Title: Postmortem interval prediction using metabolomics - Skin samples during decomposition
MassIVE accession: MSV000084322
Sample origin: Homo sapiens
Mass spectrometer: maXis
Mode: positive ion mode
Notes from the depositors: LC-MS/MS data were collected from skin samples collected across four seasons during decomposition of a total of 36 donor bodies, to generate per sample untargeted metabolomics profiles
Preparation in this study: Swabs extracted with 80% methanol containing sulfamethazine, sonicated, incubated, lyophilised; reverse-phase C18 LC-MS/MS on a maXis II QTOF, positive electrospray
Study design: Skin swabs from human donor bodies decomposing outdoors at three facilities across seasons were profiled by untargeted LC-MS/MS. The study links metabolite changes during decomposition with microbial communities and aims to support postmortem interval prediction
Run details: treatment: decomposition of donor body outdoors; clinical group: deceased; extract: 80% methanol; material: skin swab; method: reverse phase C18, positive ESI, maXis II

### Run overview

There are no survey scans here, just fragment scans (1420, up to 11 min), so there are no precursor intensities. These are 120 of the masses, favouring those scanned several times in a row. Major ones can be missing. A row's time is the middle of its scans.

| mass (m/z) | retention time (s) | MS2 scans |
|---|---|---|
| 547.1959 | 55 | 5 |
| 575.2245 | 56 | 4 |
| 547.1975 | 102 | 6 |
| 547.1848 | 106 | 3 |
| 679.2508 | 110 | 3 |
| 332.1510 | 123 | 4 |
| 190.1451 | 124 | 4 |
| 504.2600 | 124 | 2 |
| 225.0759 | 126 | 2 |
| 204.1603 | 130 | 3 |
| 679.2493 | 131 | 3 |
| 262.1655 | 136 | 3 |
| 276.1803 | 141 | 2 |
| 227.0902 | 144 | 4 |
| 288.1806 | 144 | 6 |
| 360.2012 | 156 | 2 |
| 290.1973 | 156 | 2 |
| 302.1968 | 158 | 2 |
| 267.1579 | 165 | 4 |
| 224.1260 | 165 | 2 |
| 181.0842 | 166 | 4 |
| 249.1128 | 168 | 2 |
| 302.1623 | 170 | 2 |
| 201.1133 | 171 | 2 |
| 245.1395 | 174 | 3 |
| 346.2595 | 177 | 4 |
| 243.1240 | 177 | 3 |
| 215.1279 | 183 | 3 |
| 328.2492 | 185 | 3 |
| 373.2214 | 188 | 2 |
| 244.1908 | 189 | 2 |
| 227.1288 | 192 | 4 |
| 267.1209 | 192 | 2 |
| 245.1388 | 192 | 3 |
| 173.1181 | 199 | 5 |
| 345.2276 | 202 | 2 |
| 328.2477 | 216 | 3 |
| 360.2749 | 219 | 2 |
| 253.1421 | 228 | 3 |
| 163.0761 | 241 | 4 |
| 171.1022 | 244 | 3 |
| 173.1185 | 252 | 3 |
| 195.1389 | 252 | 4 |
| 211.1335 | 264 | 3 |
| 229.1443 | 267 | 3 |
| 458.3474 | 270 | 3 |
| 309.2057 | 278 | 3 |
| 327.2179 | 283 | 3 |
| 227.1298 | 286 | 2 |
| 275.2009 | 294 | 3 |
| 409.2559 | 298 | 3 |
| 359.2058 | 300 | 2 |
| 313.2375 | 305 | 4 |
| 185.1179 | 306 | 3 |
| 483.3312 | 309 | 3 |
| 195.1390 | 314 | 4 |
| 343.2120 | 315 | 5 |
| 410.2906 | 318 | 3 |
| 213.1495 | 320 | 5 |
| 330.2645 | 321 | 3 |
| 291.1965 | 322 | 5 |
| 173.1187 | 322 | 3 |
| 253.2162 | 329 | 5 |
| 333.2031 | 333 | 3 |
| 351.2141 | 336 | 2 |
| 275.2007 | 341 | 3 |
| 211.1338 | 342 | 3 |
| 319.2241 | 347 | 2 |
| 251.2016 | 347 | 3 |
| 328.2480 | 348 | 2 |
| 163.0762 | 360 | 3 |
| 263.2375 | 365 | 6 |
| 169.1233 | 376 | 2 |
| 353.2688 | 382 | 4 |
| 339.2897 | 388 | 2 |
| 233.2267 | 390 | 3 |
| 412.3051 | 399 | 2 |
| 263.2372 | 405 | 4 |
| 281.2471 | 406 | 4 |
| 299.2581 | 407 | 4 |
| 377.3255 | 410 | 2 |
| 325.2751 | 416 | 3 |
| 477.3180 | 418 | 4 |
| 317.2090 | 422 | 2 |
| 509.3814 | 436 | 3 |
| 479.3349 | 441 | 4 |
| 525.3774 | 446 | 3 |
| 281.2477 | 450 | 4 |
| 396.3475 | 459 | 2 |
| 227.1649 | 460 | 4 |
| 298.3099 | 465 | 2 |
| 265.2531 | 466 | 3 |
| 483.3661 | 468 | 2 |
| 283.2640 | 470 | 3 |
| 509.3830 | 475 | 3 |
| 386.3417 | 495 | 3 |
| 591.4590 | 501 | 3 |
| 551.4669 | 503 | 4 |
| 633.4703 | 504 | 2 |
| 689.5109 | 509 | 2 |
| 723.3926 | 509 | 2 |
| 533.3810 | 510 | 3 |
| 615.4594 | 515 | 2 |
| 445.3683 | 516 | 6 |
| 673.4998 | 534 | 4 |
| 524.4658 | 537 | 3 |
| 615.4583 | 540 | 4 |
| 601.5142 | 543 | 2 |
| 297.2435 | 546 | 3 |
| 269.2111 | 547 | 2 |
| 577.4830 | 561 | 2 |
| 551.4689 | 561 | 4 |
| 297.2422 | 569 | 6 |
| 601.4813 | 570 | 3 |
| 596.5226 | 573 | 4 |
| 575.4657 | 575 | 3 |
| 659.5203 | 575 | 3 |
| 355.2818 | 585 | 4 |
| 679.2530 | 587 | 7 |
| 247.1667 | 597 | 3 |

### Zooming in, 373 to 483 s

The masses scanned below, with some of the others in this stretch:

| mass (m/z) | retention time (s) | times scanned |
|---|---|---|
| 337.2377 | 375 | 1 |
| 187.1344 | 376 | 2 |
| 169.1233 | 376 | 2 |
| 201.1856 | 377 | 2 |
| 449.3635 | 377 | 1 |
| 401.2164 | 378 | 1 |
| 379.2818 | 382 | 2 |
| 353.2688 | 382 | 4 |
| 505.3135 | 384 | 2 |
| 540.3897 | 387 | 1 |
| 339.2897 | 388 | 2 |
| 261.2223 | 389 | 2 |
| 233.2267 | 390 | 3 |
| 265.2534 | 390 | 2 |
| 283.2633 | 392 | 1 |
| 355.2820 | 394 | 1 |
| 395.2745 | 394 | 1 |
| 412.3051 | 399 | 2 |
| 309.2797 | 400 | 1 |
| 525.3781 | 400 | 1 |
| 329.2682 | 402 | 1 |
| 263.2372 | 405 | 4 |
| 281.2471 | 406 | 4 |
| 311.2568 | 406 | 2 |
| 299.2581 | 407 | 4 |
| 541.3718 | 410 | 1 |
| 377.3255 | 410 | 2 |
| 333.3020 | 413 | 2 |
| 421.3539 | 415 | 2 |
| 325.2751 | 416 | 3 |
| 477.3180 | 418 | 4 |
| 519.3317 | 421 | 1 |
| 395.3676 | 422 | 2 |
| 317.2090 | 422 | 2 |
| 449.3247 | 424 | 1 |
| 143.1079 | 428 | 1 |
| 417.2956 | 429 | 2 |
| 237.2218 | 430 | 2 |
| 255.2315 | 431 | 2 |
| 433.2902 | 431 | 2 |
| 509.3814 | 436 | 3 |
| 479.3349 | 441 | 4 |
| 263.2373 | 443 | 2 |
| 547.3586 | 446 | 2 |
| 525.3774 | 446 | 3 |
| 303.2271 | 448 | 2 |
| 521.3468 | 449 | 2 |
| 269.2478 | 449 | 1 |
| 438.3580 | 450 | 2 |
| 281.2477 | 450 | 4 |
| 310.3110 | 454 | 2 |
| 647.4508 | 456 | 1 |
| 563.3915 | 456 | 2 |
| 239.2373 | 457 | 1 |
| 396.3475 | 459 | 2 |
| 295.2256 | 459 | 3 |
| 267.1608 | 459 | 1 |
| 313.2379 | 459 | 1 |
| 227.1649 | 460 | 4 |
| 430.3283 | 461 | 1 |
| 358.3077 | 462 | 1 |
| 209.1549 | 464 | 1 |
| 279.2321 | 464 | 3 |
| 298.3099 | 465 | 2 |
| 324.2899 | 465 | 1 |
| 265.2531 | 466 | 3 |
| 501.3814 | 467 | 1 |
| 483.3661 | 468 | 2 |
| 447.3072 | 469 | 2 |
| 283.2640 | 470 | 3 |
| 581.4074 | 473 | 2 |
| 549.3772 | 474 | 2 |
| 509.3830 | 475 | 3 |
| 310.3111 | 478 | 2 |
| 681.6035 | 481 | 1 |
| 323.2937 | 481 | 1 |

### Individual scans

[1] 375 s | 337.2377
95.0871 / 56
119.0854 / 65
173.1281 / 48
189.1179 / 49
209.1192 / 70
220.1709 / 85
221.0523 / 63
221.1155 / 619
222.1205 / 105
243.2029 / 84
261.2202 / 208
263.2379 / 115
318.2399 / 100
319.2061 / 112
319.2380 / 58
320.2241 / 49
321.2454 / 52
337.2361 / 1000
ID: Tentative composition C20H33O4+.
Annotated peaks:
  337.2361: C20H33O4+ (precursor)
  263.2379: C18H31O+ (loss of C2H2O3)
  261.2202: C18H29O+ (loss of C2H4O3)
  221.1155: C13H17O3+
  209.1192: C12H17O3+
  119.0854: C9H11+
  95.0871: C7H11+

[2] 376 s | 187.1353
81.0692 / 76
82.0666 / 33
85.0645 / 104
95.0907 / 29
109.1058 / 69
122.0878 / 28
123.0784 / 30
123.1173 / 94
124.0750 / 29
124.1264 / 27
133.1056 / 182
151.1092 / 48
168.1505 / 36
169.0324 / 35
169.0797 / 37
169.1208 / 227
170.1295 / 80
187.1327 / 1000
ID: Precursor loses 3 H2O to 133.1056. Small ions: 123.1173 C9H15+.

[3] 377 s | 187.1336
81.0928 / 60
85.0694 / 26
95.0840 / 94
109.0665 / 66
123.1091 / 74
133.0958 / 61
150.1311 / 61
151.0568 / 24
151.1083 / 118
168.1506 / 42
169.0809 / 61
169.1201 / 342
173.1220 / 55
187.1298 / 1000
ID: Unknown.

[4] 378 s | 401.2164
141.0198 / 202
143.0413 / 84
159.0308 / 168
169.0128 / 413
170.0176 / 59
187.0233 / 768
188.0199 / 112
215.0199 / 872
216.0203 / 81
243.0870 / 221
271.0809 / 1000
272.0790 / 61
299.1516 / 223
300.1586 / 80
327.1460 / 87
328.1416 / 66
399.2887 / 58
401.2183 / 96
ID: Ion C20H33O8+, likely [M+H]+ of C20H32O8; structure open. Likely class: Carboxylic acids and derivatives.
Annotated peaks:
  401.2183: C20H33O8+ (precursor)
  327.1460: C16H23O7+ (loss of C4H10O)
  299.1516: C15H23O6+
  271.0809: C12H15O7+
  243.0870: C11H15O6+
  215.0199: C8H7O7+
  187.0233: C7H7O6+
  169.0128: C7H5O5+
  141.0198: C6H5O4+

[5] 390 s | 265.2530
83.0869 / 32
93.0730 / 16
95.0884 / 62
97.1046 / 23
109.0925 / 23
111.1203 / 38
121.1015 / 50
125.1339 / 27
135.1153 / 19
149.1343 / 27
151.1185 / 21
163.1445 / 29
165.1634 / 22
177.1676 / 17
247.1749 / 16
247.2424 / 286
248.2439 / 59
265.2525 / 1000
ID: The ion is C18H33O+.
Annotated peaks:
  265.2525: C18H33O+ (precursor)
  247.2424: C18H31+ (loss of H2O)
  165.1634: C12H21+
  149.1343: C11H17+
  135.1153: C10H15+
  125.1339: C9H17+
  121.1015: C9H13+
  83.0869: C6H11+

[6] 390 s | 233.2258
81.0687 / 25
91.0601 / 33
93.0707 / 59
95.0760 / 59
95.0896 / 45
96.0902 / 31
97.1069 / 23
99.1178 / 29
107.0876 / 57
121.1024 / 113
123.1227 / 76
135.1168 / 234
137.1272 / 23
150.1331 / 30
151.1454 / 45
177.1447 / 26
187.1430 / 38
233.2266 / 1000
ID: The ion is C17H29+.
Annotated peaks:
  233.2266: C17H29+ (precursor)
  135.1168: C10H15+ (loss of C7H14)
  121.1024: C9H13+
  99.1178: C7H15+
  93.0707: C7H9+
  81.0687: C6H9+

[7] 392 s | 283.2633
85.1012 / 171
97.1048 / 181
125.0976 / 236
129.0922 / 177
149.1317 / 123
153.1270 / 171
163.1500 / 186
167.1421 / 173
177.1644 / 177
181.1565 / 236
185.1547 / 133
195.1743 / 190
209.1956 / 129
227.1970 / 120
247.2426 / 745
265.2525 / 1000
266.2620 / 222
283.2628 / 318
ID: The ion is C18H35O2+.
Annotated peaks:
  283.2628: C18H35O2+ (precursor)
  265.2525: C18H33O+ (loss of H2O)
  247.2426: C18H31+ (loss of 2 H2O)
  195.1743: C13H23O+ (loss of C5H12O)
  185.1547: C11H21O2+ (loss of C7H14)
  167.1421: C11H19O+
  153.1270: C10H17O+
  149.1317: C11H17+
  129.0922: C7H13O2+
  125.0976: C8H13O+
  85.1012: C6H13+

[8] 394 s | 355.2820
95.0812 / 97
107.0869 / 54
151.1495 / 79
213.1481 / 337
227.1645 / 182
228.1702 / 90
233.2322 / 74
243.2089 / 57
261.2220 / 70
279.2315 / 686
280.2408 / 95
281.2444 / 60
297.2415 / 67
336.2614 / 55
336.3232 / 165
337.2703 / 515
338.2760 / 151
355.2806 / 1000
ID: Tentative composition C21H39O4+.
Annotated peaks:
  355.2806: C21H39O4+ (precursor)
  337.2703: C21H37O3+ (loss of H2O)
  297.2415: C18H33O3+ (loss of C3H6O)
  279.2315: C18H31O2+ (loss of C3H8O2)
  261.2220: C18H29O+
  243.2089: C18H27+
  227.1645: C13H23O3+
  213.1481: C12H21O3+
  151.1495: C11H19+
  107.0869: C8H11+

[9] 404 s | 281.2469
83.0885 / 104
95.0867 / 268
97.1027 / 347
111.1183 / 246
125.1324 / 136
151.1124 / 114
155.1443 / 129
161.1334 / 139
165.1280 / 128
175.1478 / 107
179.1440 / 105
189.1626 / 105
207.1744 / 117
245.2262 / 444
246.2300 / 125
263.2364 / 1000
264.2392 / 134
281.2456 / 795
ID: The ion is C18H33O2+. Likely class: Fatty Acyls.
Annotated peaks:
  281.2456: C18H33O2+ (precursor)
  263.2364: C18H31O+ (loss of H2O)
  245.2262: C18H29+ (loss of 2 H2O)
  207.1744: C14H23O+ (loss of C4H10O)
  179.1440: C12H19O+
  165.1280: C11H17O+
  155.1443: C10H19O+
  151.1124: C10H15O+
  125.1324: C9H17+
  111.1183: C8H15+
  97.1027: C7H13+
  95.0867: C7H11+

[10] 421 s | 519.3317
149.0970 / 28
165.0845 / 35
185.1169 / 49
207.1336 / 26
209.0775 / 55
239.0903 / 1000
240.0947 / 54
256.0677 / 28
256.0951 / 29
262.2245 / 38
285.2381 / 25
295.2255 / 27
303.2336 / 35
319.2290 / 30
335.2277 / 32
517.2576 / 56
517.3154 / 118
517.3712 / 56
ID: Unassigned.

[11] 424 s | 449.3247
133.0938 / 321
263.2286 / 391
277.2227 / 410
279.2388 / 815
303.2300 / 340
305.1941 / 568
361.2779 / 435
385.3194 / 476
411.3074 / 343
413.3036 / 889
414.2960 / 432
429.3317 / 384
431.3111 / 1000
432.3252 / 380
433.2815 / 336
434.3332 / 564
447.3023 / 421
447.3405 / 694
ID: Precursor loses 2 H2O to 413.3036.

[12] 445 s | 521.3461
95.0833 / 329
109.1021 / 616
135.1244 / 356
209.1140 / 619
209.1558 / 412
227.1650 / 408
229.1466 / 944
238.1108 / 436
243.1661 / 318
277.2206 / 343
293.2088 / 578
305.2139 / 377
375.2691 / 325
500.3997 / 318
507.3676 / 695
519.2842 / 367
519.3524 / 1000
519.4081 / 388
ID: Small ions: 109.1021 C8H13+.

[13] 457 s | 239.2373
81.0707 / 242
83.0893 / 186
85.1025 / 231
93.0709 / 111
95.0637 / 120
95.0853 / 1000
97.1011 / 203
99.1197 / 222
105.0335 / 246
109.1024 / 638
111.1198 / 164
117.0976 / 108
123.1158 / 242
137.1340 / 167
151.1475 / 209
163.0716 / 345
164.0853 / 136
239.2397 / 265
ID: The ion is C16H31O+. Likely class: Fatty Acyls.
Annotated peaks:
  239.2397: C16H31O+ (precursor)
  151.1475: C11H19+ (loss of C5H12O)
  137.1340: C10H17+
  123.1158: C9H15+
  109.1024: C8H13+
  97.1011: C7H13+
  95.0853: C7H11+
  93.0709: C7H9+
  85.1025: C6H13+
  81.0707: C6H9+

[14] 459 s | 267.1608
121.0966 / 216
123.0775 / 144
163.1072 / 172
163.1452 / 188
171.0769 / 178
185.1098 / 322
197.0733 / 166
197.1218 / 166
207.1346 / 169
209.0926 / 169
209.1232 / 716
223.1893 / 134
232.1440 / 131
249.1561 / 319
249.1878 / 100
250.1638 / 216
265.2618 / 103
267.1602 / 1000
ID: Tentative composition C15H23O4+. A better scan would help confirm this. Much of the strong signal is not assigned to this ion.

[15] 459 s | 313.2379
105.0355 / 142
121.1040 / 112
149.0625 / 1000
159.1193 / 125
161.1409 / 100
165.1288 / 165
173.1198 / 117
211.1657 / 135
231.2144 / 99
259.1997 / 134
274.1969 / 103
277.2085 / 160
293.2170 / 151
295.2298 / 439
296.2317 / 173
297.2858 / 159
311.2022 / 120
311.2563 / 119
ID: Tentative composition C18H33O4+. A better scan would help confirm this. Much of the strong signal is not assigned to this ion.

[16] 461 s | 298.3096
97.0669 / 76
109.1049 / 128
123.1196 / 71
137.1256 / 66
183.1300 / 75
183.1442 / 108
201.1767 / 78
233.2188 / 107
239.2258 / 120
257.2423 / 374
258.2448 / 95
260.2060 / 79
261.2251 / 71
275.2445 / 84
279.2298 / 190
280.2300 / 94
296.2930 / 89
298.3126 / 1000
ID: Tentative composition C19H40NO+.

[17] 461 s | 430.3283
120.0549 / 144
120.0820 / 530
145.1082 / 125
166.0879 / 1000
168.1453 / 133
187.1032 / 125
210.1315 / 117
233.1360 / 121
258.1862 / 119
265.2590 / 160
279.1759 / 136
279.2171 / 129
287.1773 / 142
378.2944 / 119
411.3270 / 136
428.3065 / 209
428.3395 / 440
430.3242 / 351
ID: The ion is C27H44NO3+. A better scan would help confirm this.

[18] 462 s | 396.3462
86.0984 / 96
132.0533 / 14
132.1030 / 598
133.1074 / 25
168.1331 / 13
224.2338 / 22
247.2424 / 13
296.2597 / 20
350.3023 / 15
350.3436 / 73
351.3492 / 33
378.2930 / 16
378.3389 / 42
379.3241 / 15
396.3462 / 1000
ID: Ion C24H46NO3+, likely [M+H]+ of C24H45NO3; structure open. Likely class: Carboxylic acids and derivatives.
Annotated peaks:
  396.3462: C24H46NO3+ (precursor)
  378.3389: C24H44NO2+ (loss of H2O)
  350.3436: C23H44NO+ (loss of CH2O2)
  132.1030: C6H14NO2+

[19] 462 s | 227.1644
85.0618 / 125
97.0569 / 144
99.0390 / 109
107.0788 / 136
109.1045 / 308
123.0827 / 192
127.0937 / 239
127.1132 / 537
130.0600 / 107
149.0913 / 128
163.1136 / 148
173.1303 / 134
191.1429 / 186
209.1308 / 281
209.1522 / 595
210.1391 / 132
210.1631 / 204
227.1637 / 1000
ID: Tentative composition C13H23O3+.

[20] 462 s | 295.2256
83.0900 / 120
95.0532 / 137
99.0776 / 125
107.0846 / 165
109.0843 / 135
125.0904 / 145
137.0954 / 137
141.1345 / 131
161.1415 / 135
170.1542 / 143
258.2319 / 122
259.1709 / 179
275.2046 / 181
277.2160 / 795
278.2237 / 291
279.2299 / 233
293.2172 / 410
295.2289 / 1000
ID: The ion is C18H31O3+. Much of the strong signal is not assigned to this ion.

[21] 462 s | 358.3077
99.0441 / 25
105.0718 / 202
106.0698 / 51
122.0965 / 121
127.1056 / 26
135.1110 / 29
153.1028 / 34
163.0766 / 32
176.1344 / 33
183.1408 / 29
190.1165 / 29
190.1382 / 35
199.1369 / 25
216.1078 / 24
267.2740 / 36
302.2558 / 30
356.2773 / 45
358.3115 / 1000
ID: Tentative composition C24H40NO+.

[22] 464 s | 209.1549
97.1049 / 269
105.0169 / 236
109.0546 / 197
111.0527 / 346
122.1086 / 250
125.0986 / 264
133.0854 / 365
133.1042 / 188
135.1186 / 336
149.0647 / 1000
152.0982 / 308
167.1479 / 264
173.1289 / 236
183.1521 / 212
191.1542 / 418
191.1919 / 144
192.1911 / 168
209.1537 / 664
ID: Small ions: 135.1186 C10H15+.

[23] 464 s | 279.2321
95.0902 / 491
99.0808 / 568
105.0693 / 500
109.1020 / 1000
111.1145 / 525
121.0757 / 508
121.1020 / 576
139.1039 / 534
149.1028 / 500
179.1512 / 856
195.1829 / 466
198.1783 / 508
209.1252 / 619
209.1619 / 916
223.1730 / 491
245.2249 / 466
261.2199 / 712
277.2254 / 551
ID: Small ions: 121.1020 C9H13+, 109.1020 C8H13+.

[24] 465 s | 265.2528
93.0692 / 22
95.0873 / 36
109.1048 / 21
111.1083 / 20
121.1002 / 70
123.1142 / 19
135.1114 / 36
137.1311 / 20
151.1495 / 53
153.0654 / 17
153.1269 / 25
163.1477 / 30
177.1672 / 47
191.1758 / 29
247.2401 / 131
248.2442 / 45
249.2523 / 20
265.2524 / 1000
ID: The ion is C18H33O+.
Annotated peaks:
  265.2524: C18H33O+ (precursor)
  247.2401: C18H31+ (loss of H2O)
  163.1477: C12H19+
  153.1269: C10H17O+
  151.1495: C11H19+
  137.1311: C10H17+
  121.1002: C9H13+
  95.0873: C7H11+
  93.0692: C7H9+

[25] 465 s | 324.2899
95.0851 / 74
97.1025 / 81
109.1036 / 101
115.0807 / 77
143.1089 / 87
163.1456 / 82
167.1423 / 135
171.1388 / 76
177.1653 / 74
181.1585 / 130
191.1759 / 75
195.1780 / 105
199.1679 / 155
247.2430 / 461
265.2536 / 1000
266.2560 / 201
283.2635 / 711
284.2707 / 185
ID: Tentative composition C20H38NO2+.
Annotated peaks:
  283.2635: C18H35O2+ (loss of C2H3N)
  265.2536: C18H33O+ (loss of C2H5NO)
  247.2430: C18H31+ (loss of C2H7NO2)
  199.1679: C12H23O2+
  181.1585: C12H21O+
  177.1653: C13H21+
  171.1388: C10H19O2+
  167.1423: C11H19O+
  97.1025: C7H13+
  95.0851: C7H11+

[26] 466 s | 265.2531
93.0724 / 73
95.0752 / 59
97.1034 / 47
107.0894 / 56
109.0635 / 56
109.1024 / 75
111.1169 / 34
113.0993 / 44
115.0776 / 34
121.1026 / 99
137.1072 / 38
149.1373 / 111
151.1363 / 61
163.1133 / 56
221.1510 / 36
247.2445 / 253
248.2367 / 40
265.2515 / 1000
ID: Tentative composition C18H33O+.

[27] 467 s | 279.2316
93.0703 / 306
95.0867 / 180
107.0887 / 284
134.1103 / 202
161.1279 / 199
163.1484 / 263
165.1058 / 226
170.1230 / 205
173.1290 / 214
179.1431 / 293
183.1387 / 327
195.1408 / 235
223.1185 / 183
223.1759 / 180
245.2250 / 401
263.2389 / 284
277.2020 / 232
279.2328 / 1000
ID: Tentative composition C18H31O2+.

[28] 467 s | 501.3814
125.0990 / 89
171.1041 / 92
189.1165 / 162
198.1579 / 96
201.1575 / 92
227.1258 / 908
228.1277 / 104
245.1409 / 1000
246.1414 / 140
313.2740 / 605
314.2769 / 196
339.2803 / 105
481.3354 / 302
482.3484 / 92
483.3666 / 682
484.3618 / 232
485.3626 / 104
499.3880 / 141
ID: Tentative composition C28H53O7+.
Annotated peaks:
  483.3666: C28H51O6+ (loss of H2O)
  313.2740: C19H37O3+
  245.1409: C12H21O5+
  227.1258: C12H19O4+

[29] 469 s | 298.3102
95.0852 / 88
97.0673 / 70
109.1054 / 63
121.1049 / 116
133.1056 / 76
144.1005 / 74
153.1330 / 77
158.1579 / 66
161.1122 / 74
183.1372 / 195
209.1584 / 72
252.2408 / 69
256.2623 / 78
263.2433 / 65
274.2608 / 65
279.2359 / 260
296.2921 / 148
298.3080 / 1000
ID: Tentative composition C19H40NO+.

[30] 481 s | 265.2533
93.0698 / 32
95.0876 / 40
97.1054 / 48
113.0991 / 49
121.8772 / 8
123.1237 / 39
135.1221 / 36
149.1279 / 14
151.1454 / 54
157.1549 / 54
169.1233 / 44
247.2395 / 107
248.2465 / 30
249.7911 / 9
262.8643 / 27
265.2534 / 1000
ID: Tentative composition C18H33O+.

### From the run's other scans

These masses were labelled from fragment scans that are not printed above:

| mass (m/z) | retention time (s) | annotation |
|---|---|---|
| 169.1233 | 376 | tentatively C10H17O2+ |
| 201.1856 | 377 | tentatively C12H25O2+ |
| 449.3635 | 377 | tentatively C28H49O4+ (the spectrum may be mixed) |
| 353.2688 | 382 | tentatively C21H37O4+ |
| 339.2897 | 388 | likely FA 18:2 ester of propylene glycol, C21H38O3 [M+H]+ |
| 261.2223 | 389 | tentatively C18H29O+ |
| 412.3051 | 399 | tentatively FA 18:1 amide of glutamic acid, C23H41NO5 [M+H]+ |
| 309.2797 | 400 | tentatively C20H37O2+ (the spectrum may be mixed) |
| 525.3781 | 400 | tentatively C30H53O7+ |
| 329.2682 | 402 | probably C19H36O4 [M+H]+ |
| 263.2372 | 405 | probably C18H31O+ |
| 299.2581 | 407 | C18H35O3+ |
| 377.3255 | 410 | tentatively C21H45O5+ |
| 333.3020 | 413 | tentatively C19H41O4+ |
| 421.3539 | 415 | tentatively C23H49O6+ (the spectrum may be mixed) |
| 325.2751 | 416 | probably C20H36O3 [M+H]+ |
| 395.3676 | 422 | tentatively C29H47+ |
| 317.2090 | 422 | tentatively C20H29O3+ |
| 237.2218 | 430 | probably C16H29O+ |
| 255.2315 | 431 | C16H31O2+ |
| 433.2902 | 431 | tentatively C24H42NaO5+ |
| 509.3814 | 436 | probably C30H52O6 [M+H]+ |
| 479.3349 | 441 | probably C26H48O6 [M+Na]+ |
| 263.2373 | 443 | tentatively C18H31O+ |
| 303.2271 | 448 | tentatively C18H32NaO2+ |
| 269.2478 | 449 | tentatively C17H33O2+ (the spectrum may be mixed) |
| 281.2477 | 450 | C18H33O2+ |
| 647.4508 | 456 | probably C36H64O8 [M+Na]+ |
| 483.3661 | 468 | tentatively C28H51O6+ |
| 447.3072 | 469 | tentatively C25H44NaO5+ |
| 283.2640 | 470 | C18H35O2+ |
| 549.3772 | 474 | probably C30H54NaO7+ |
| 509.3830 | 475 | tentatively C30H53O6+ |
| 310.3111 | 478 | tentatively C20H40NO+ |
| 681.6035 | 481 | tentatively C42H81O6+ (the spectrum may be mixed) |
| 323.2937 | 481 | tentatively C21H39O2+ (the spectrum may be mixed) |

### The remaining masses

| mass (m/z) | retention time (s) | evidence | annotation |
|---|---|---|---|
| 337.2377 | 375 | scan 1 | tentatively C20H33O4+ |
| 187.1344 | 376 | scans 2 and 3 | no label |
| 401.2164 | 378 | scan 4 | probably C20H32O8 [M+H]+ |
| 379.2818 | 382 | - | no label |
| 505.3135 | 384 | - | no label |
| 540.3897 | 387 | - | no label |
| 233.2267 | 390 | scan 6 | C17H29+ |
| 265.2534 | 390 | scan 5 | C18H33O+ |
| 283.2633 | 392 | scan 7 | C18H35O2+ |
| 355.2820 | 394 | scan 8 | tentatively C21H39O4+ |
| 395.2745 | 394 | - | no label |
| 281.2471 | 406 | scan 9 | C18H33O2+ |
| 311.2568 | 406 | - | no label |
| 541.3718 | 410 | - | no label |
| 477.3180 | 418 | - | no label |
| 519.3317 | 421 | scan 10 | no label |
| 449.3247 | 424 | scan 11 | no label |
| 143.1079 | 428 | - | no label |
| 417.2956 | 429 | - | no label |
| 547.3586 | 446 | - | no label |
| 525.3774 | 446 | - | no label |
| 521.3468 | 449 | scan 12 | no label |
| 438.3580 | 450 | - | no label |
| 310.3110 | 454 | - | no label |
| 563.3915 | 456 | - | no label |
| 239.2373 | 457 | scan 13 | C16H31O+ |
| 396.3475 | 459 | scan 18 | probably C24H45NO3 [M+H]+ |
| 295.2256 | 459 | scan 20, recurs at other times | probably C18H31O3+ (the spectrum may be mixed) (perhaps background, or a peak's tail) |
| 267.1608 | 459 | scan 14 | tentatively C15H23O4+ (the spectrum may be mixed) |
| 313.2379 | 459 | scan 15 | tentatively C18H33O4+ (the spectrum may be mixed) |
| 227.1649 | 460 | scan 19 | tentatively C13H23O3+ |
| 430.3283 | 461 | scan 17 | probably C27H44NO3+ |
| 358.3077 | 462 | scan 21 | tentatively C24H40NO+ |
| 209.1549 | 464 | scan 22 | no label |
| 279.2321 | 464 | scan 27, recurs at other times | tentatively C18H31O2+ (perhaps background, or a peak's tail) |
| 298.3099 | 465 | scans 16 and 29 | tentatively C19H40NO+ |
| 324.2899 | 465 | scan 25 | tentatively C20H38NO2+ |
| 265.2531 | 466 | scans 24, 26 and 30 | C18H33O+ |
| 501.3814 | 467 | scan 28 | tentatively C28H53O7+ |
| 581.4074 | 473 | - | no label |